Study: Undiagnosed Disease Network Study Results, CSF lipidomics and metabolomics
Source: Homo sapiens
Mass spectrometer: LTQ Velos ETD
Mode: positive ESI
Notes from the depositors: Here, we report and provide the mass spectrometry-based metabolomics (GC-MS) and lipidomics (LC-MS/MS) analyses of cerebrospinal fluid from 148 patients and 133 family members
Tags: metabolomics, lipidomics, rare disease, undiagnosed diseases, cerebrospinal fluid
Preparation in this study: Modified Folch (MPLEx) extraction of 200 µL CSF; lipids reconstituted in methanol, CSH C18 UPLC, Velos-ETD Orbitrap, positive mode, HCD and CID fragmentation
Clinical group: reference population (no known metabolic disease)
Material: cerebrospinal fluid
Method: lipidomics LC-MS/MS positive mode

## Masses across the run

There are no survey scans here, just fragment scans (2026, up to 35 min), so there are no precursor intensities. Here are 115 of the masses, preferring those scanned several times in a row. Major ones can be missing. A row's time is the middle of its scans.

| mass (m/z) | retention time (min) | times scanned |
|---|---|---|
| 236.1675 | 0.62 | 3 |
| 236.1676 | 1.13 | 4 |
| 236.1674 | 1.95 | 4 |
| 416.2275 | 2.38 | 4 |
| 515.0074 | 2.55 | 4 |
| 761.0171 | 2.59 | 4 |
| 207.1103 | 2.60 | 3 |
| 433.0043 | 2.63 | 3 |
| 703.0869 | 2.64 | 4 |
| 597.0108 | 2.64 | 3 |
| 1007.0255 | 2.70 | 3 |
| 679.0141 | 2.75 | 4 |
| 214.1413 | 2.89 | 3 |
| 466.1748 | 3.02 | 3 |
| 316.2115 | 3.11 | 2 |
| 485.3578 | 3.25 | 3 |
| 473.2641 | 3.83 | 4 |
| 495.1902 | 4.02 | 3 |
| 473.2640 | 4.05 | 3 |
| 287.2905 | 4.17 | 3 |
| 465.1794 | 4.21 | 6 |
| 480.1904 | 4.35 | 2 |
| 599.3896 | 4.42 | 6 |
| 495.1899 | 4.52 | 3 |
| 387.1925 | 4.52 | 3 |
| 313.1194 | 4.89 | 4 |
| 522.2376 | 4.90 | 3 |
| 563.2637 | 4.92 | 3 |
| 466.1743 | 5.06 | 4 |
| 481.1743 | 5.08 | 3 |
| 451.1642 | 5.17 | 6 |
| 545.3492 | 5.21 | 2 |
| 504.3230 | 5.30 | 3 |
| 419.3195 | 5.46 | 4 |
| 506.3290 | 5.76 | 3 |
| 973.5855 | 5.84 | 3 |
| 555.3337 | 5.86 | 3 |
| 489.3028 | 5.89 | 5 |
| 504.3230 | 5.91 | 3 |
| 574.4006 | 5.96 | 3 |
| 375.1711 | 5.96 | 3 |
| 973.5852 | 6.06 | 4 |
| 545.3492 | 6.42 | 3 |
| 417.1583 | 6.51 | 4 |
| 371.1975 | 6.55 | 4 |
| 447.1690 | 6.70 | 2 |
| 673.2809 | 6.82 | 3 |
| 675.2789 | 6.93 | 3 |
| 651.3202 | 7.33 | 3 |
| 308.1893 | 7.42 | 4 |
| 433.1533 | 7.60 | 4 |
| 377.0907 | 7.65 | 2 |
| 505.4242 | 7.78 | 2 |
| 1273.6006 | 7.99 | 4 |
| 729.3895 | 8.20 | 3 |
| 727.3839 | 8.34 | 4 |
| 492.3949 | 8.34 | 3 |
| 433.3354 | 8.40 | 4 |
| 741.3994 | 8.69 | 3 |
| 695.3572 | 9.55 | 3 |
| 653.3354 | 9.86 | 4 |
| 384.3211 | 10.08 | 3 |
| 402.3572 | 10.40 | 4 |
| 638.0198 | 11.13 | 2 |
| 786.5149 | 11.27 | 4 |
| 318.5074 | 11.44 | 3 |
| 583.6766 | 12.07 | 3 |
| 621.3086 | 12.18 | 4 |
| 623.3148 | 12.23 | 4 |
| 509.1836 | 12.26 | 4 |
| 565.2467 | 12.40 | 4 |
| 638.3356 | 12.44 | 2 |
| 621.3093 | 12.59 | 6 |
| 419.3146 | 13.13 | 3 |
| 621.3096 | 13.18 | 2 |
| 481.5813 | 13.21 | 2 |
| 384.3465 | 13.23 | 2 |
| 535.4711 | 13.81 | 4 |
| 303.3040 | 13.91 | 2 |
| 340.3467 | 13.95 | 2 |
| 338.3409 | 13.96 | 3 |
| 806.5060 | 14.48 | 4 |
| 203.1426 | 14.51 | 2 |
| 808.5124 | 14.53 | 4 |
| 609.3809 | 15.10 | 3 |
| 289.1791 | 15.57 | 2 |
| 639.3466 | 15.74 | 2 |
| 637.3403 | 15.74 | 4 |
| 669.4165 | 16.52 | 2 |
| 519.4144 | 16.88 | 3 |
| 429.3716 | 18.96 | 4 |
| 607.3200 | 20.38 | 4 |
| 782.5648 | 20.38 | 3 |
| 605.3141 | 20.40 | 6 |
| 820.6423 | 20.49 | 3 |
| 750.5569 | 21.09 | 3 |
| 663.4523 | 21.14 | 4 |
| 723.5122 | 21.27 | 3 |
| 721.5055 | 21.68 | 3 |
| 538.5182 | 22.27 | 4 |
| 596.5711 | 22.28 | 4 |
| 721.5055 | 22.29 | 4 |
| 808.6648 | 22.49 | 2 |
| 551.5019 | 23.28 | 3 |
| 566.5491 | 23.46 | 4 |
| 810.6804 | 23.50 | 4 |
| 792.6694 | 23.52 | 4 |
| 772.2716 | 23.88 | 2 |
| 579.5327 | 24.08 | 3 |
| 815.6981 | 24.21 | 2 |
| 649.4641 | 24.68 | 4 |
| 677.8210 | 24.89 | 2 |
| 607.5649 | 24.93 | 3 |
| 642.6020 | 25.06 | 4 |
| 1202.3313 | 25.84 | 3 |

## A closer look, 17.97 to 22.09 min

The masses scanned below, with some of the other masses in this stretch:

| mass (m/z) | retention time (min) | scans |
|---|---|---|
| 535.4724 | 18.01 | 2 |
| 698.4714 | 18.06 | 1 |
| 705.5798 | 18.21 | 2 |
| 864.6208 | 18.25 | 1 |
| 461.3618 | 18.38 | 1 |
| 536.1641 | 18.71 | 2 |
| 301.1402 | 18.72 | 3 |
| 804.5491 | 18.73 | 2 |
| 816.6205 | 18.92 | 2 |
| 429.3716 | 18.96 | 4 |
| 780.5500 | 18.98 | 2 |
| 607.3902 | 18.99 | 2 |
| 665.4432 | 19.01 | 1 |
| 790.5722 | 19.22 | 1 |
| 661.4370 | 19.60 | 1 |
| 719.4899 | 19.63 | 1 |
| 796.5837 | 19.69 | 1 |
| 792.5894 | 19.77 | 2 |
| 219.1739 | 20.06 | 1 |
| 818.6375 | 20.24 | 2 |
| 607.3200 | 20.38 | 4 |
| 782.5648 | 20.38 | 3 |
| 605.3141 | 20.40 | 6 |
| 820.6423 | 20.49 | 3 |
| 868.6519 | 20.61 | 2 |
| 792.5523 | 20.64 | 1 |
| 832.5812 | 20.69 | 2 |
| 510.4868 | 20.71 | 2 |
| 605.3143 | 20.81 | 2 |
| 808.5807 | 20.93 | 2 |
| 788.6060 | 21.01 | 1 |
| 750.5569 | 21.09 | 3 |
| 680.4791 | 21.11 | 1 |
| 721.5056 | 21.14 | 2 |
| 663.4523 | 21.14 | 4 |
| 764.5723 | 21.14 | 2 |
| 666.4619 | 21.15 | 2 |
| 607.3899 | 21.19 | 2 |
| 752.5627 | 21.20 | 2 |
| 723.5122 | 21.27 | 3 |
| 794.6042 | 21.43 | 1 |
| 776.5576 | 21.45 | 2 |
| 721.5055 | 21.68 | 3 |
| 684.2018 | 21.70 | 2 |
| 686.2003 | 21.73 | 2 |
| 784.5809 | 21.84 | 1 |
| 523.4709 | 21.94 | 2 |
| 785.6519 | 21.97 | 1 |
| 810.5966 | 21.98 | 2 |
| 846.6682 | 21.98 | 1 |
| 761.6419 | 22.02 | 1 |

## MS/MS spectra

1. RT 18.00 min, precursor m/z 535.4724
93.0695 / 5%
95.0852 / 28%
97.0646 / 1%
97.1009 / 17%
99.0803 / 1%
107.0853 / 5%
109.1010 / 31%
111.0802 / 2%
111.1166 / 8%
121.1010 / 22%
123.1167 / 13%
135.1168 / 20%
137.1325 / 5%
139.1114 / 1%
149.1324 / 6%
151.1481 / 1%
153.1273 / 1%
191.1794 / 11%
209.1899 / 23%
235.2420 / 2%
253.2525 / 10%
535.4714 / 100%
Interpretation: Best ion formula, uncertain: C34H63O4+.
Fragment ions: 93.0695: C7H9+; 95.0852: C7H11+; 97.0646: C6H9O+; 97.1009: C7H13+; 99.0803: C6H11O+; 107.0853: C8H11+; 109.1010: C8H13+; 111.0802: C7H11O+; 111.1166: C8H15+; 121.1010: C9H13+; 123.1167: C9H15+; 135.1168: C10H15+; 137.1325: C10H17+; 139.1114: C9H15O+; 149.1324: C11H17+; 151.1481: C11H19+; 153.1273: C10H17O+; 191.1794: C14H23+; 209.1899: C14H25O+; 235.2420: C17H31+; 253.2525: C17H33O+; 535.4714: precursor

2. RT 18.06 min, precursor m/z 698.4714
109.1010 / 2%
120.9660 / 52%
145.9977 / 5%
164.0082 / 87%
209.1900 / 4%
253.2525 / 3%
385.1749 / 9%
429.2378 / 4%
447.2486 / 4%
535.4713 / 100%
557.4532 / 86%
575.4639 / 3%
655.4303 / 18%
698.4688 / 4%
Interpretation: C36H70NNaO8P+; most likely C36H70NO8P as [M+Na]+. No structure assigned. Confidence 0.99. Class: Glycerophospholipids.
Fragment ions: 145.9977: C2H6NNaO3P+; 164.0082: C2H8NNaO4P+; 385.1749: C17H31NaO6P+; 557.4532: C34H62NaO4+; 655.4303: C34H65NaO8P+ (C2H5N lost); 698.4688: precursor

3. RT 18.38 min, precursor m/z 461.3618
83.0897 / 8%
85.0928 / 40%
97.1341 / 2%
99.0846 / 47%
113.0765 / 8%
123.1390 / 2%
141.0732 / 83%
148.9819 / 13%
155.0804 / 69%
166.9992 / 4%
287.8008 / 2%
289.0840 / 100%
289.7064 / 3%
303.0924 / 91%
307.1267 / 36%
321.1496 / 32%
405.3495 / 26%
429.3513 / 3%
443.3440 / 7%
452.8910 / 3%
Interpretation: Best ion formula, uncertain: C29H49O4+. This scan alone may not settle the call. Some main peaks are unassigned, so the spectrum may be mixed.

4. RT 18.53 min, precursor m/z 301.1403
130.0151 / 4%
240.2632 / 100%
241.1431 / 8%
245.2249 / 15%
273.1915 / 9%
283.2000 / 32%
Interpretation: Best ion formula, uncertain: C16H22NaO4+. This ion alone may not settle the call.

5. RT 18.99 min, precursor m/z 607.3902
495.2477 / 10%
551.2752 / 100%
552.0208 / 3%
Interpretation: Best ion formula, uncertain: C38H56O4P+. This scan alone may not settle the call. Some main peaks are unassigned, so the spectrum may be mixed.

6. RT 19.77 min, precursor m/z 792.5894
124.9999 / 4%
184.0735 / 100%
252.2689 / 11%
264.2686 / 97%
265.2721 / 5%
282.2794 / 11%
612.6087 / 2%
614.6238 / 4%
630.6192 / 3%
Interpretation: [M+H]+ of PC O-38:6, C46H82NO7P (rule-based lipid annotation).
Fragment ions: 184.0735: C5H15NO4P+; 252.2689: C17H34N+; 264.2686: C18H34N+; 282.2794: C18H36NO+

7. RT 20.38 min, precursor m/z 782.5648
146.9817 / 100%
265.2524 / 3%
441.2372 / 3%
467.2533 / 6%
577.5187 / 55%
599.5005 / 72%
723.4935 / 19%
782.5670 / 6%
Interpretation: [M+Na]+ of PC 34:1, C42H82NO8P. Confidence 0.96.
Fragment ions: 146.9817: C2H5NaO4P+; 467.2533: C23H41NaO6P+; 723.4935: C39H73NaO8P+ (C3H9N lost); 782.5670: precursor

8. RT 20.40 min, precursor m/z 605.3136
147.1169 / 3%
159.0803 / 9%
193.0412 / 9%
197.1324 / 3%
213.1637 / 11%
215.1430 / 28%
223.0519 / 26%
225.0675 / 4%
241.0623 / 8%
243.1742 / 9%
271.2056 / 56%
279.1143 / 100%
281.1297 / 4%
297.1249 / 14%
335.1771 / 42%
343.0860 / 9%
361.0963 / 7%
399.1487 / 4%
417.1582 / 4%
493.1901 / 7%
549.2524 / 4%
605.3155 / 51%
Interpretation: [M+H]+, C33H50O6P2, CC(C)(C)c1ccc(OP2OCC3(CO2)COP(Oc2ccc(C(C)(C)C)cc2C(C)(C)C)OC3)c(C(C)(C)C)c1, Bis (2,4-di-tert-butylphenyl) pentaerythritol diphosphite [level 2].
Fragment ions: 159.0803: C11H11O+; 213.1637: C16H21+; 215.1430: C15H19O+; 243.1742: C17H23O+; 271.2056: C19H27O+; 605.3155: precursor

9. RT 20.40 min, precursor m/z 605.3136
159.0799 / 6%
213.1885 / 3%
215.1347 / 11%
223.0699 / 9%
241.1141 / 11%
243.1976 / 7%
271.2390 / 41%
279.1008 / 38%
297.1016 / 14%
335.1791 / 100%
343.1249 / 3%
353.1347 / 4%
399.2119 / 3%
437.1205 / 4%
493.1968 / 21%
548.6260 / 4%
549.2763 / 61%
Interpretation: Likely Bis (2,4-di-tert-butylphenyl) pentaerythritol diphosphite, CC(C)(C)c1ccc(OP2OCC3(CO2)COP(Oc2ccc(C(C)(C)C)cc2C(C)(C)C)OC3)c(C(C)(C)C)c1 (C33H50O6P2, [M+H]+). Confidence 0.73. Class: Benzene and substituted derivatives. This scan alone may not settle the call.
Fragment ions: 159.0799: C11H11O+; 243.1976: C14H27O3+; 335.1791: C19H28O3P+
Possible structures for C33H50O6P2 [M+H]+ (probability): Bis (2,4-di-tert-butylphenyl) pentaerythritol diphosphite, CC(C)(C)c1ccc(OP2OCC3(CO2)COP(Oc2ccc(C(C)(C)C)cc2C(C)(C)C)OC3)c(C(C)(C)C)c1 73%; something else 27%

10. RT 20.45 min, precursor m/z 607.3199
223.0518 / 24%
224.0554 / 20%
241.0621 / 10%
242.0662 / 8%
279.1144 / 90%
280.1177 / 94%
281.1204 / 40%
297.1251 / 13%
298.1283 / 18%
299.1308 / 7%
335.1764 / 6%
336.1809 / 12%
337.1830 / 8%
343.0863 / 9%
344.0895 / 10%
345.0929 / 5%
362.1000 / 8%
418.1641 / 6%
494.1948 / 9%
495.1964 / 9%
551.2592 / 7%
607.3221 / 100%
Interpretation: Best ion formula, uncertain: C33H51O6P2+. The selected precursor is its M+2 isotope peak.

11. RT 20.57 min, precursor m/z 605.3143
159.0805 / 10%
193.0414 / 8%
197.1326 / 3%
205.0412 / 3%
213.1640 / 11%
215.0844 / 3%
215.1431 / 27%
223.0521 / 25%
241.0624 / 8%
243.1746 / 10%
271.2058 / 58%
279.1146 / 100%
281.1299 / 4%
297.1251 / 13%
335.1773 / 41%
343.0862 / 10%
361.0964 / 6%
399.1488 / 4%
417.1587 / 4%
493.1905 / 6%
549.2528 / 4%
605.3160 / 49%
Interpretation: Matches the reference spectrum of Bis (2,4-di-tert-butylphenyl) pentaerythritol diphosphite. Formula C33H50O6P2, ion [M+H]+, structure CC(C)(C)c1ccc(OP2OCC3(CO2)COP(Oc2ccc(C(C)(C)C)cc2C(C)(C)C)OC3)c(C(C)(C)C)c1.
Fragment ions: 159.0805: C11H11O+; 213.1640: C16H21+; 215.1431: C15H19O+; 223.0521: C11H12O3P+; 243.1746: C17H23O+; 271.2058: C19H27O+; 605.3160: precursor

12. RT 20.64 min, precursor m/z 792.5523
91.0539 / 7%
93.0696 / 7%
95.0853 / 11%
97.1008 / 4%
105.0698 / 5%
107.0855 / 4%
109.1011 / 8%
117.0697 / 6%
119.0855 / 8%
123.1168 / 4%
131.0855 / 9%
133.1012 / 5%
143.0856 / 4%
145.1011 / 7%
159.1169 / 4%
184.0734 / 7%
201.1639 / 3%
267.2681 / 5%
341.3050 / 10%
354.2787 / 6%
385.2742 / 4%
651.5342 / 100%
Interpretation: The ion is C45H79NO8P+.

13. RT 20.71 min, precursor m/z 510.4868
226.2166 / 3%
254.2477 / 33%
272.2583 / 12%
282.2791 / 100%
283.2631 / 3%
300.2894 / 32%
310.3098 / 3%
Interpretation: C32H64NO3+; most likely C32H63NO3 as [M+H]+. No structure assigned. Confidence 0.98. Class: Fatty Acyls.
Fragment ions: 254.2477: C16H32NO+; 272.2583: C16H34NO2+; 282.2791: C18H36NO+; 300.2894: C18H38NO2+
Possible structures for C32H63NO3 [M+H]+ (probability): 2-(hexadecanoylamino)ethyl tetradecanoate, CCCCCCCCCCCCCCCC(=O)NCCOC(=O)CCCCCCCCCCCCC 24%; N-(2-hydroxyethyl)-N-tetradecanoylhexadecanamide, CCCCCCCCCCCCCCCC(=O)N(CCO)C(=O)CCCCCCCCCCCCC 6%; CCCCCCCCCCCCCCCC(=O)OCCNC(=O)CCCCCCCCCCCCC (in silico) 3%; something else 67%

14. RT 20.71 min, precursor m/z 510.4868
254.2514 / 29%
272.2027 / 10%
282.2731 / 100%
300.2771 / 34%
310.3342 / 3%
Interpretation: Best ion formula, uncertain: C32H64NO3+. Some main peaks are unassigned, so the spectrum may be mixed.

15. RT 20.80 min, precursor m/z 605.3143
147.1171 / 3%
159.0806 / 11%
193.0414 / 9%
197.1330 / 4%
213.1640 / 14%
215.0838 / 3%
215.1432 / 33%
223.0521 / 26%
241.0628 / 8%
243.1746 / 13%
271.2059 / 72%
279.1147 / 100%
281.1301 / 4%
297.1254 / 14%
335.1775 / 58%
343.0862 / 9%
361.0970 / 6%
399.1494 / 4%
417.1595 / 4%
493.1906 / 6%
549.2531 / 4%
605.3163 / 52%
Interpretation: Level 2: Bis (2,4-di-tert-butylphenyl) pentaerythritol diphosphite | C33H50O6P2 | [M+H]+ | CC(C)(C)c1ccc(OP2OCC3(CO2)COP(Oc2ccc(C(C)(C)C)cc2C(C)(C)C)OC3)c(C(C)(C)C)c1.
Fragment ions: 159.0806: C11H11O+; 213.1640: C16H21+; 215.1432: C15H19O+; 223.0521: C11H12O3P+; 243.1746: C17H23O+; 271.2059: C19H27O+; 605.3163: precursor

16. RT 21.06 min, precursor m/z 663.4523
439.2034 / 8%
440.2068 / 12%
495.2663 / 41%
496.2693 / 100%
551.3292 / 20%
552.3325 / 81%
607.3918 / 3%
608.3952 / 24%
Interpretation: C42H63O4P, [M+H]+: Tris(2,4-di-tert-butylphenyl)phosphate or an isomer (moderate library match). CC(C)(C)c1ccc(OP(=O)(Oc2ccc(C(C)(C)C)cc2C(C)(C)C)Oc2ccc(C(C)(C)C)cc2C(C)(C)C)c(C(C)(C)C)c1. Class: Organic phosphoric acids and derivatives.
Fragment ions: 439.2034: C26H32O4P+; 495.2663: C30H40O4P+; 551.3292: C34H48O4P+; 607.3918: C38H56O4P+ (C4H8 lost)

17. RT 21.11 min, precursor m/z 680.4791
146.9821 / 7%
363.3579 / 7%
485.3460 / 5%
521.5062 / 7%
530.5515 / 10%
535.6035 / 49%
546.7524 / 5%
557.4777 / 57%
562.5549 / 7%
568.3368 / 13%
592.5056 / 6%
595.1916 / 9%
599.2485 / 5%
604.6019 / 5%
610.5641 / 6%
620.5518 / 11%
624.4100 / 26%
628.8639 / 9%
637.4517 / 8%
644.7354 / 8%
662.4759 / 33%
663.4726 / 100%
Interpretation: The ion is C42H67NO4P+. This ion alone may not settle the call. Confidence 0.90.
Fragment ions: 521.5062: C38H65+; 557.4777: C40H61O+; 662.4759: C42H65NO3P+ (H2O lost)

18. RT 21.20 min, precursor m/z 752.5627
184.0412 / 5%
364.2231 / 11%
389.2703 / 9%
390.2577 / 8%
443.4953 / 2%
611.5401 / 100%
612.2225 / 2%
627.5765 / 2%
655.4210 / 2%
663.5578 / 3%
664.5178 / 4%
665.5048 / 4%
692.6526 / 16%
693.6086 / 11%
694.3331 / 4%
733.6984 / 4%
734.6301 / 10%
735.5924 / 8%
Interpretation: Best ion formula, uncertain: C43H79NO7P+. This scan alone may not settle the call. Confidence 0.72.
Fragment ions: 184.0412: C11H6NO2+; 364.2231: C17H35NO5P+; 389.2703: C24H37O4+; 611.5401: C41H71O3+

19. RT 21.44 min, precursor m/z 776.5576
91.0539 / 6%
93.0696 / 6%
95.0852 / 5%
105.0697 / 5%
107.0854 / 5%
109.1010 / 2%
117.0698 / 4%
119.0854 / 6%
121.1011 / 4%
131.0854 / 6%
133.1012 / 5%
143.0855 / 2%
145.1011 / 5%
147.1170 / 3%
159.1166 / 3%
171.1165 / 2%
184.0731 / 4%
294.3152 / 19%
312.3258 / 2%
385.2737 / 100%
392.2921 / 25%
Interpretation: The ion is C45H79NO7P+. Confidence 1.00. Class: Glycerophospholipids.
Fragment ions: 91.0539: C7H7+; 93.0696: C7H9+; 95.0852: C7H11+; 105.0697: C8H9+; 107.0854: C8H11+; 117.0698: C9H9+; 119.0854: C9H11+; 121.1011: C9H13+; 131.0854: C10H11+; 133.1012: C10H13+; 145.1011: C11H13+; 184.0731: C5H15NO4P+; 294.3152: C20H40N+

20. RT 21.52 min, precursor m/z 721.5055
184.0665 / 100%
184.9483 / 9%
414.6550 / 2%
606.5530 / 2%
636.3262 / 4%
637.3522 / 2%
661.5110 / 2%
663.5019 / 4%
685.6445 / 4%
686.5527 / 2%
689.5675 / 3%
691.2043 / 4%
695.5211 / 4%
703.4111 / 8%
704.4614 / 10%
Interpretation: Formula candidates: C38H74O10P+, score 0.08. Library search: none.

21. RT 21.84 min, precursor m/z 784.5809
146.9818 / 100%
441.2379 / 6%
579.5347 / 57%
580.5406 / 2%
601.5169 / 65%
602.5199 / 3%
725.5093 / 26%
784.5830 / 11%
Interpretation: Best ion formula, uncertain: C42H84NNaO8P+. Confidence 0.63. Class: Glycerophospholipids.
Fragment ions: 146.9818: C2H5NaO4P+; 441.2379: C21H39NaO6P+; 725.5093: C39H75NaO8P+ (C3H9N lost); 784.5830: precursor

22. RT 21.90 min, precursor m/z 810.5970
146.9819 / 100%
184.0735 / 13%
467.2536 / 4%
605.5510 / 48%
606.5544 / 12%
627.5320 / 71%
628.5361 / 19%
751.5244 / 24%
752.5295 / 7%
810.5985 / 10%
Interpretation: The ion is C44H86NNaO8P+. Confidence 0.94. Class: Glycerophospholipids.
Fragment ions: 146.9819: C2H5NaO4P+; 467.2536: C23H41NaO6P+; 751.5244: C41H77NaO8P+ (C3H9N lost); 810.5985: precursor

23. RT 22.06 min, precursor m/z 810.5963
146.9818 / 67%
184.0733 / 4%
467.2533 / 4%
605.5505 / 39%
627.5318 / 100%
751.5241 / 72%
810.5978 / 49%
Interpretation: The ion is C44H86NNaO8P+. This scan alone may not settle the call. Confidence 0.92.
Fragment ions: 146.9818: C2H5NaO4P+; 751.5241: C41H77NaO8P+ (C3H9N lost); 810.5978: precursor

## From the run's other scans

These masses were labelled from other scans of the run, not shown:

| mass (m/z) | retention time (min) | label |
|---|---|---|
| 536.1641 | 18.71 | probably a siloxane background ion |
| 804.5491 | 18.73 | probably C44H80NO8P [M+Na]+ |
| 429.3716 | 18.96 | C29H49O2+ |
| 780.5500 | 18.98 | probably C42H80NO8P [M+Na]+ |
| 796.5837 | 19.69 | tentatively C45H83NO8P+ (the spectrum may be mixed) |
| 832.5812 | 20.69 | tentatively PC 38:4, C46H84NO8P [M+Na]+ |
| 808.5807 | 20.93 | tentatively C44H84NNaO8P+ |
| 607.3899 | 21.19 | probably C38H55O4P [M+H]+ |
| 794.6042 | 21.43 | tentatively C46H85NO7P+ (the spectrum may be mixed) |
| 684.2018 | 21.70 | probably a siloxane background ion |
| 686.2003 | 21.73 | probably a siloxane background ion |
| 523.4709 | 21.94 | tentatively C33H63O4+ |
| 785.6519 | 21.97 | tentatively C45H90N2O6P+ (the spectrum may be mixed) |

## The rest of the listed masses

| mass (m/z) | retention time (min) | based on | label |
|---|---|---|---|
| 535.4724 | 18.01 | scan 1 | tentatively C34H63O4+ |
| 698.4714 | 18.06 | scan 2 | probably C36H70NO8P [M+Na]+ |
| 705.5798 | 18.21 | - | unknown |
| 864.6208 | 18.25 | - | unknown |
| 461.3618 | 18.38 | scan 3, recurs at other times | tentatively C29H49O4+ (the spectrum may be mixed) (perhaps background, or a peak's tail) |
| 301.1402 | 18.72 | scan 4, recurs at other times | tentatively C16H22NaO4+ (perhaps background, or a peak's tail) |
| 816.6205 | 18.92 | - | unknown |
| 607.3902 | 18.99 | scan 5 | tentatively C38H56O4P+ (the spectrum may be mixed) |
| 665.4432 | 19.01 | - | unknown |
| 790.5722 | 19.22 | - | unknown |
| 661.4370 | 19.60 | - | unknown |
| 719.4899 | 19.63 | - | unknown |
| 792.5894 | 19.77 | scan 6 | PC O-38:6, C46H82NO7P [M+H]+ |
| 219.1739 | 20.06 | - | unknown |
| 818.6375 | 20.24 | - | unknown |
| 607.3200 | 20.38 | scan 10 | perhaps an isotope peak of C33H51O6P2+ |
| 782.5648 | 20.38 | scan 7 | PC 34:1, C42H82NO8P [M+Na]+ |
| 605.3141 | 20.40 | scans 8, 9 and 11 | putatively Bis (2,4-di-tert-butylphenyl) pentaerythritol diphosphite, C33H50O6P2 [M+H]+, usually a lab contaminant |
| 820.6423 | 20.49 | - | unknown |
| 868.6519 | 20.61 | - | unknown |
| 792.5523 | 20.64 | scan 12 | probably C45H79NO8P+ |
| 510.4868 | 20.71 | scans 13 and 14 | probably C32H63NO3 [M+H]+ |
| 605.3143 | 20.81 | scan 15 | putatively Bis (2,4-di-tert-butylphenyl) pentaerythritol diphosphite, C33H50O6P2 [M+H]+, usually a lab contaminant |
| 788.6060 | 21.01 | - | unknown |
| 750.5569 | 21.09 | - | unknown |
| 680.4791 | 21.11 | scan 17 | probably C42H67NO4P+ |
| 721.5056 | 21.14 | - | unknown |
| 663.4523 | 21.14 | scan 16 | tentatively Tris(2,4-di-tert-butylphenyl)phosphate or an isomer, C42H63O4P [M+H]+, usually a lab contaminant |
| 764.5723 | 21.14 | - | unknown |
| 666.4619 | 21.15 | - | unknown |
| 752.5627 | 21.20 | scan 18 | tentatively C43H79NO7P+ |
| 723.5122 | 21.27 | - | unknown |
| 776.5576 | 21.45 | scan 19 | C45H79NO7P+ |
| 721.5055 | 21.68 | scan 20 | unknown |
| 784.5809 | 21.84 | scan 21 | tentatively C42H84NNaO8P+ |
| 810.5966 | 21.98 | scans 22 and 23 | C44H86NNaO8P+ |
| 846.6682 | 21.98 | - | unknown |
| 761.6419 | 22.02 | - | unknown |